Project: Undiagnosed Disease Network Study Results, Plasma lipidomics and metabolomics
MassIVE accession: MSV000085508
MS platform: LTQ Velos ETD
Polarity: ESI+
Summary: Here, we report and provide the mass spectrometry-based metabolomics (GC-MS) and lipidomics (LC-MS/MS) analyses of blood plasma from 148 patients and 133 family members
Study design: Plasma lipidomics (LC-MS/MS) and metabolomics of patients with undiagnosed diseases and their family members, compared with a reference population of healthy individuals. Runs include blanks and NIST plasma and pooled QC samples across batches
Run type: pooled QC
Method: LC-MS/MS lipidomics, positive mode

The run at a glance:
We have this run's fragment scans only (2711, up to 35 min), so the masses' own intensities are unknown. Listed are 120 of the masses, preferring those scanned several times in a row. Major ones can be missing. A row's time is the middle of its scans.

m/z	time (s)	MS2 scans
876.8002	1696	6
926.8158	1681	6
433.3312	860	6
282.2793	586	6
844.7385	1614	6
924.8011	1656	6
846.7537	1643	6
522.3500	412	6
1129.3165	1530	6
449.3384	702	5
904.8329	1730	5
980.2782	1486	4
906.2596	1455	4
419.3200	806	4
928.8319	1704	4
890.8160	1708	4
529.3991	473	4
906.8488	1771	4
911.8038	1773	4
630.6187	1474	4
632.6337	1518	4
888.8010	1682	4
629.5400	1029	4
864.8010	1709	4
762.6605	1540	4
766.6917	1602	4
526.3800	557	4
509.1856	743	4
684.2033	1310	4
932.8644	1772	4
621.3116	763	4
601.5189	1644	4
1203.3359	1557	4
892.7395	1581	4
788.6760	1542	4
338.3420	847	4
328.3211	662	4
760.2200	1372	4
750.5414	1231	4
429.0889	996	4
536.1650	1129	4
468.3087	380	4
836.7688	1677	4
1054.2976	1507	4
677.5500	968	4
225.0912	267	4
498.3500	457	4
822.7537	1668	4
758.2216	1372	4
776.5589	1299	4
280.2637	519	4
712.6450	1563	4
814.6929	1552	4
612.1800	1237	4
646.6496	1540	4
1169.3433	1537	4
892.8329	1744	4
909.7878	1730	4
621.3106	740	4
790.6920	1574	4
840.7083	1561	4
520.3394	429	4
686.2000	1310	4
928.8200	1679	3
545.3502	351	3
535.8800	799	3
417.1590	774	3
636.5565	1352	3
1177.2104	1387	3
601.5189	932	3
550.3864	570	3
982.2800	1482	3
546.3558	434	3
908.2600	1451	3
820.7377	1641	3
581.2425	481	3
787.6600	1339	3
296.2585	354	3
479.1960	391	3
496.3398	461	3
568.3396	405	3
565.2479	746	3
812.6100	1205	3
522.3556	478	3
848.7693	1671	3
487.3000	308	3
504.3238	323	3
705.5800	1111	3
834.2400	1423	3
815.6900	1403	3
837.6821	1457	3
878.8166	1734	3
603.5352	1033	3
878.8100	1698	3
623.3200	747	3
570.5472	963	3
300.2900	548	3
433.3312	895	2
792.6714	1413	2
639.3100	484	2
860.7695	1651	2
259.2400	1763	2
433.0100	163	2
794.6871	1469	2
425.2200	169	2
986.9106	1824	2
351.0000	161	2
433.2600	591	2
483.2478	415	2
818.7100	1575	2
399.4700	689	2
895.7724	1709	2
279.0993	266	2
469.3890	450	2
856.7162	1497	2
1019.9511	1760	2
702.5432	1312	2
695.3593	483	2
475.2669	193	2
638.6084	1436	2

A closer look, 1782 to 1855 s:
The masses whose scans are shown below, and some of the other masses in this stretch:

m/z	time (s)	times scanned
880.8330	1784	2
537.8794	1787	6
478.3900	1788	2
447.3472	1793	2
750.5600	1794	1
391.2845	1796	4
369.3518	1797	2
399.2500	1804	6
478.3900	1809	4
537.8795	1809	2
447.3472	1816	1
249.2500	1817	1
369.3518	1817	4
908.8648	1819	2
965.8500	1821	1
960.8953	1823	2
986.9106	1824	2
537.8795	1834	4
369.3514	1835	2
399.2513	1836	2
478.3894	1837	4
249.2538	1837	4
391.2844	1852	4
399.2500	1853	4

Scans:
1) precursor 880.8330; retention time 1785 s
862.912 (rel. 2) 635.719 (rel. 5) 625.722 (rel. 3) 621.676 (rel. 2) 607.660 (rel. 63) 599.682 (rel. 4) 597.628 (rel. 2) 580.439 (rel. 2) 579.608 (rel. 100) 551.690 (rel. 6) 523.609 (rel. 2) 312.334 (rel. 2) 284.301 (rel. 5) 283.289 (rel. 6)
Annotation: Ion formula probably C55H110NO6+. A better scan would help confirm this.
Fragment ions:
- 579.608 C39H79O2+

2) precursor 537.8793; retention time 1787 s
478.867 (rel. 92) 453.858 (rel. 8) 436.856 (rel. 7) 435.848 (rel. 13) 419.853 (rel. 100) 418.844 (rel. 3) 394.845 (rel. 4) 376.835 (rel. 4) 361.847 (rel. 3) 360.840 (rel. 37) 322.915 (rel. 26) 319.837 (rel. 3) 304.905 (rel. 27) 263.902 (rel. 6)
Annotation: Reads as inorganic or metal-containing ion.

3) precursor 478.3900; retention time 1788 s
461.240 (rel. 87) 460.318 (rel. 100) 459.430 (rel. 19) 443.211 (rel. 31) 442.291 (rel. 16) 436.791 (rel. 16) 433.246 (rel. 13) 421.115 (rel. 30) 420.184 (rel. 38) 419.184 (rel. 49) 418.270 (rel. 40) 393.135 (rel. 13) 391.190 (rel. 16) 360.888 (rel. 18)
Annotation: Ion formula probably C29H52NO4+. A better scan would help confirm this.

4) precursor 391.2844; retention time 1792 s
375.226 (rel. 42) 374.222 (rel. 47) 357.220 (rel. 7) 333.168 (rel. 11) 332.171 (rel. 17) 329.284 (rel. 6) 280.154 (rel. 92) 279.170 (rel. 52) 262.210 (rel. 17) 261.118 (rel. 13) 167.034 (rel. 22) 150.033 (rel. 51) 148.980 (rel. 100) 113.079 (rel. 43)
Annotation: Ion formula probably C24H39O4+. Much of the strong signal is not assigned to this ion.

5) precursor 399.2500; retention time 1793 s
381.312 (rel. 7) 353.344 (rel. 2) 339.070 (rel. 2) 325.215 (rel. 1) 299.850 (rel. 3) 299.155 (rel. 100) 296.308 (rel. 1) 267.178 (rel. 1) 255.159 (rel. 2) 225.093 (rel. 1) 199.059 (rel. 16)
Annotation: Composition C18H40O7P+; not identified further. A better scan would help confirm this. Much of the strong signal is not assigned to this ion.

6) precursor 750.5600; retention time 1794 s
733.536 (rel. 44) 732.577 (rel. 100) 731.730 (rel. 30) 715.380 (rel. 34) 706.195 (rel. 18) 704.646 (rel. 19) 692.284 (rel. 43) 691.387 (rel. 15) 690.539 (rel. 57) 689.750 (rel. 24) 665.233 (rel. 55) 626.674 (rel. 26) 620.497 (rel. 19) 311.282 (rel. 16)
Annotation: Neutral losses: NH3 to 733.536, C2H4O2 to 690.539. Formula: undetermined. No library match.

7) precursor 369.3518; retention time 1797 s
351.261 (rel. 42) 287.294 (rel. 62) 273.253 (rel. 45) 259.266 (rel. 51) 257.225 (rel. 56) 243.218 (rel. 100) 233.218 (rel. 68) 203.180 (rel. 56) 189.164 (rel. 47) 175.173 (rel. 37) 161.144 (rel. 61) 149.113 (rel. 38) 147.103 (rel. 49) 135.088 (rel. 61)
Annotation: Composition C27H45+; not identified further. A better scan would help confirm this.

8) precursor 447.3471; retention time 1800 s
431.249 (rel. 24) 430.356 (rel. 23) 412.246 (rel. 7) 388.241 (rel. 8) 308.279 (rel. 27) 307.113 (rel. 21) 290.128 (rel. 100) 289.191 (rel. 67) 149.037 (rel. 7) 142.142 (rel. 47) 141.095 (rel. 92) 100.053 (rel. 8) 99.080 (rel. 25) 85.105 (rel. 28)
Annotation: Ion formula probably C28H47O4+. Much of the strong signal is not assigned to this ion.

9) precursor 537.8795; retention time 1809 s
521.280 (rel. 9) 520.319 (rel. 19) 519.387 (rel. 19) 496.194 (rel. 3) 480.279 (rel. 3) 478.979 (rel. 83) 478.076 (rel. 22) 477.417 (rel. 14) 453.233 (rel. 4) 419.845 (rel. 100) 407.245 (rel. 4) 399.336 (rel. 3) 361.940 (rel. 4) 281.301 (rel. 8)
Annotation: Reads as inorganic or metal-containing ion. A better scan would help confirm this.

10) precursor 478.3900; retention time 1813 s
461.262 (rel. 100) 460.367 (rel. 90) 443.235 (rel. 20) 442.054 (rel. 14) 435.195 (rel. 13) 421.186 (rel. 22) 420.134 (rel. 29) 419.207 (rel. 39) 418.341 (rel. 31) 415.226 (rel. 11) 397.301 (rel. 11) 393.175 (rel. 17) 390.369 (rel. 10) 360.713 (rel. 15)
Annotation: Ion formula probably C29H52NO4+. A better scan would help confirm this.

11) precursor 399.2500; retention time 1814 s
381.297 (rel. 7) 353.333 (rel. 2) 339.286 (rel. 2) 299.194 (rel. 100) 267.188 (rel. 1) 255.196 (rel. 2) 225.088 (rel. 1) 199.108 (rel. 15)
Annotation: Composition C18H40O7P+; not identified further. A better scan would help confirm this. Much of the strong signal is not assigned to this ion.

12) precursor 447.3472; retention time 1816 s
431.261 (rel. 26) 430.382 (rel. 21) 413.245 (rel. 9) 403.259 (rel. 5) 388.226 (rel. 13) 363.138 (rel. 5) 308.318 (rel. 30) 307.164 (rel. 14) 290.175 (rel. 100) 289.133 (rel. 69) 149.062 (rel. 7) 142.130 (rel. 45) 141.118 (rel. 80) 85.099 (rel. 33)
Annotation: Ion formula probably C28H47O4+. Much of the strong signal is not assigned to this ion.

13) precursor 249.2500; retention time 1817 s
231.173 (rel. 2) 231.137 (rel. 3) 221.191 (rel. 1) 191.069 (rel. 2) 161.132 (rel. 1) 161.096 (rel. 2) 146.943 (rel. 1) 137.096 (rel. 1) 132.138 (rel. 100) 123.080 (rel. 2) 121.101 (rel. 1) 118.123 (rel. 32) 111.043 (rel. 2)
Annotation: Formula: undetermined. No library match.

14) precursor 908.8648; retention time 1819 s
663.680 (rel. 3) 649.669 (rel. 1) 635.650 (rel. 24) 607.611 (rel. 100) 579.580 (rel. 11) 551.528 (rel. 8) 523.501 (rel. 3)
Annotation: Composition C57H114NO6+; not identified further.

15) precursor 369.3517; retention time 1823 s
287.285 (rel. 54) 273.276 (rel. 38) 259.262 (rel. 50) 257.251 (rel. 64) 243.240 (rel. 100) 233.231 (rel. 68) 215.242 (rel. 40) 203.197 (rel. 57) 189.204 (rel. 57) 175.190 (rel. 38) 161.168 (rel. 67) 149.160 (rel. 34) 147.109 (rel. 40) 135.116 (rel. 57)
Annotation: Composition C27H45+; not identified further. A better scan would help confirm this. Much of the strong signal is not assigned to this ion.

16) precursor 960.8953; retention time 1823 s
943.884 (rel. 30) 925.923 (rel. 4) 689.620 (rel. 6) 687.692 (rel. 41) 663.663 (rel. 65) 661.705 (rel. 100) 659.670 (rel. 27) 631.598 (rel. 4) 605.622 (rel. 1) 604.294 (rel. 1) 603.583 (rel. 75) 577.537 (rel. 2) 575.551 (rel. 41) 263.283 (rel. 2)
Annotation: Ion formula probably C61H118NO6+.

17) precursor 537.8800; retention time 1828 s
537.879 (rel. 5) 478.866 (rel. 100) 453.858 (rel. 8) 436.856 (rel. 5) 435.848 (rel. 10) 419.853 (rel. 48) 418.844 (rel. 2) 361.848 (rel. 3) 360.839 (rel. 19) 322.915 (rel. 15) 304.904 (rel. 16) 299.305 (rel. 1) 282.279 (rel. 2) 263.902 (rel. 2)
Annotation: Reads as inorganic or metal-containing ion.

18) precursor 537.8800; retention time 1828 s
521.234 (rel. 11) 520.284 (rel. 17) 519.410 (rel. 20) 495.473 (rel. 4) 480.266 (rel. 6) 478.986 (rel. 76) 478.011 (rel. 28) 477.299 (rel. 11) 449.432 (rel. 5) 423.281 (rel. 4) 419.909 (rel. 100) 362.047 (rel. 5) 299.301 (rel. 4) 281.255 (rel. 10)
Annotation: Reads as inorganic or metal-containing ion. A better scan would help confirm this.

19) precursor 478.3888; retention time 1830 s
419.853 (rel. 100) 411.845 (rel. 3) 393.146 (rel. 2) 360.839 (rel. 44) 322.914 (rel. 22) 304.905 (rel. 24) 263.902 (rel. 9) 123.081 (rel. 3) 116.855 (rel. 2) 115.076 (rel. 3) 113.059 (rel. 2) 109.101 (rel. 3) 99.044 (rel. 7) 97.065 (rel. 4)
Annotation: Ion formula probably C29H52NO4+. A better scan would help confirm this. Much of the strong signal is not assigned to this ion.

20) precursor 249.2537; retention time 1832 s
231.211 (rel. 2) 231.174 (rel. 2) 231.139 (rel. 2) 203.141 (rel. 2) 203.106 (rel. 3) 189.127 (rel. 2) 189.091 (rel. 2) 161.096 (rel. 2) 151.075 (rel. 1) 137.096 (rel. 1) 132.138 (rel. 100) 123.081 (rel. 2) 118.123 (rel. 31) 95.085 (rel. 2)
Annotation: Small ions: 132.138 C7H18NO+, 118.123 C6H16NO+. Formula: undetermined. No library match.

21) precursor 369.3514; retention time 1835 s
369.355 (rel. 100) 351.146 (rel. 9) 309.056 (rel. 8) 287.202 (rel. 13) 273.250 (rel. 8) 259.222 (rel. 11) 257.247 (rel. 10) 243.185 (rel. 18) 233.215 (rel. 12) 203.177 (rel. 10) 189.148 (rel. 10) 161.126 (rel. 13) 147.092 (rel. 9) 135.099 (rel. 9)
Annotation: Small ions: 147.092 C9H11N2+. Formula: undetermined. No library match.

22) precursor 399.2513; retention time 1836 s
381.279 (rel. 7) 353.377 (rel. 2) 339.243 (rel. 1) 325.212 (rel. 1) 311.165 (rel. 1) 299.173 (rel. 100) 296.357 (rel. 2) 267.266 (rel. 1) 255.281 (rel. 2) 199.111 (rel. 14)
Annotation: Composition C18H40O7P+; not identified further. A better scan would help confirm this. Much of the strong signal is not assigned to this ion.

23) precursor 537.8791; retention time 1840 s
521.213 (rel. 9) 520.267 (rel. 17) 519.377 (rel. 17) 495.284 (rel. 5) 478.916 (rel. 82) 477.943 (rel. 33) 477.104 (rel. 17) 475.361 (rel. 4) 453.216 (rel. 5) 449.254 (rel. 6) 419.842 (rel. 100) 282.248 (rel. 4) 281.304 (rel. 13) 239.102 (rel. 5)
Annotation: Reads as inorganic or metal-containing ion. A better scan would help confirm this.

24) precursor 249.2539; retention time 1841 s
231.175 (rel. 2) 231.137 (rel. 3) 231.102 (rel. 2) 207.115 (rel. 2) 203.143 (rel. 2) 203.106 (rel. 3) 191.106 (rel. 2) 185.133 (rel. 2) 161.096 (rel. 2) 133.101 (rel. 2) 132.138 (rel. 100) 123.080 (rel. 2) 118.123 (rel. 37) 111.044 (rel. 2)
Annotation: Small ions: 132.138 C7H18NO+, 118.123 C6H16NO+. Formula: undetermined. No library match.

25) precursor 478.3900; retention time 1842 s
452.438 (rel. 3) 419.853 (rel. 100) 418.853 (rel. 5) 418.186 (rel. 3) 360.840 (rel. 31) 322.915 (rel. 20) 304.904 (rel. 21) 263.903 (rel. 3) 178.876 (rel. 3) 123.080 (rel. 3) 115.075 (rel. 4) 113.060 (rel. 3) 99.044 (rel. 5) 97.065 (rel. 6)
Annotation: Ion formula probably C29H52NO4+. A better scan would help confirm this. Much of the strong signal is not assigned to this ion.

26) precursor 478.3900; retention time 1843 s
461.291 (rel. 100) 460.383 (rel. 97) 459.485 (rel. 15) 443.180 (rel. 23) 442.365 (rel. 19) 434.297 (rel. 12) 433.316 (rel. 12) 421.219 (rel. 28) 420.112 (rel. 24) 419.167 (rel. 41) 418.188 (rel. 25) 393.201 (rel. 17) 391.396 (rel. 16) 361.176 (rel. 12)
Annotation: Ion formula probably C29H52NO4+. A better scan would help confirm this.

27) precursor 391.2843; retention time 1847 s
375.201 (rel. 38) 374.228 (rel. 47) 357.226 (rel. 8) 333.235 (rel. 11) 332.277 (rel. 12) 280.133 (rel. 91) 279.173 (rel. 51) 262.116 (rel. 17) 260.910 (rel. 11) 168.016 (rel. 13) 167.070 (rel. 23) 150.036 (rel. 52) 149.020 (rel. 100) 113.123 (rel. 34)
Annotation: Ion formula probably C24H39O4+. Much of the strong signal is not assigned to this ion.

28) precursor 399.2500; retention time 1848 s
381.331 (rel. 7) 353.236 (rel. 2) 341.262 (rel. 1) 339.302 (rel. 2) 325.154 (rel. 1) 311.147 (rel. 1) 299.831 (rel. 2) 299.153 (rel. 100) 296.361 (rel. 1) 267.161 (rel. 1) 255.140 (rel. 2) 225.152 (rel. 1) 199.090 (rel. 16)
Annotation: Composition C18H40O7P+; not identified further. A better scan would help confirm this. Much of the strong signal is not assigned to this ion.

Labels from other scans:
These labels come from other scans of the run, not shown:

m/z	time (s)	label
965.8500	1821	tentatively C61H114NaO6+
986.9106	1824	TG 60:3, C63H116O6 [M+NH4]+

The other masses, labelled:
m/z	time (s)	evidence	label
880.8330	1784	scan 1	tentatively C55H110NO6+
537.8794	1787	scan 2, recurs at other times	probably an inorganic or metal-containing ion (perhaps background, or a peak's tail)
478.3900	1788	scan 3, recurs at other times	tentatively C29H52NO4+ (perhaps background, or a peak's tail)
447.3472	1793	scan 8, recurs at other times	tentatively C28H47O4+ (the spectrum may be mixed) (perhaps background, or a peak's tail)
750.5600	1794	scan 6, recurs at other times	unknown (perhaps background, or a peak's tail)
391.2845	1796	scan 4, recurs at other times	tentatively C24H39O4+ (the spectrum may be mixed) (perhaps background, or a peak's tail)
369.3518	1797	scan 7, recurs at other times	probably C27H45+ (perhaps background, or a peak's tail)
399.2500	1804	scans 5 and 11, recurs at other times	probably C18H40O7P+ (the spectrum may be mixed) (perhaps background, or a peak's tail)
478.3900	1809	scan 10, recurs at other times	tentatively C29H52NO4+ (perhaps background, or a peak's tail)
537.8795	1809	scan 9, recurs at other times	probably an inorganic or metal-containing ion (perhaps background, or a peak's tail)
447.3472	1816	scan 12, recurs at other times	tentatively C28H47O4+ (the spectrum may be mixed) (perhaps background, or a peak's tail)
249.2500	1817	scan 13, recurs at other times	unknown (perhaps background, or a peak's tail)
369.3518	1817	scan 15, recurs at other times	probably C27H45+ (the spectrum may be mixed) (perhaps background, or a peak's tail)
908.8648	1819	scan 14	probably C57H114NO6+
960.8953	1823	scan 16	tentatively C61H118NO6+
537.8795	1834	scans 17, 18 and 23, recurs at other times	probably an inorganic or metal-containing ion (perhaps background, or a peak's tail)
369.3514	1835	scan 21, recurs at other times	unknown (perhaps background, or a peak's tail)
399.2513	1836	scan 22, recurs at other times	probably C18H40O7P+ (the spectrum may be mixed) (perhaps background, or a peak's tail)
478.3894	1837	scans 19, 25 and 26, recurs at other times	tentatively C29H52NO4+ (the spectrum may be mixed) (perhaps background, or a peak's tail)
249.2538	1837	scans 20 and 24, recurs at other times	unknown (perhaps background, or a peak's tail)
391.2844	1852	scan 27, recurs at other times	tentatively C24H39O4+ (the spectrum may be mixed) (perhaps background, or a peak's tail)
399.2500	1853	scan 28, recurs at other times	probably C18H40O7P+ (the spectrum may be mixed) (perhaps background, or a peak's tail)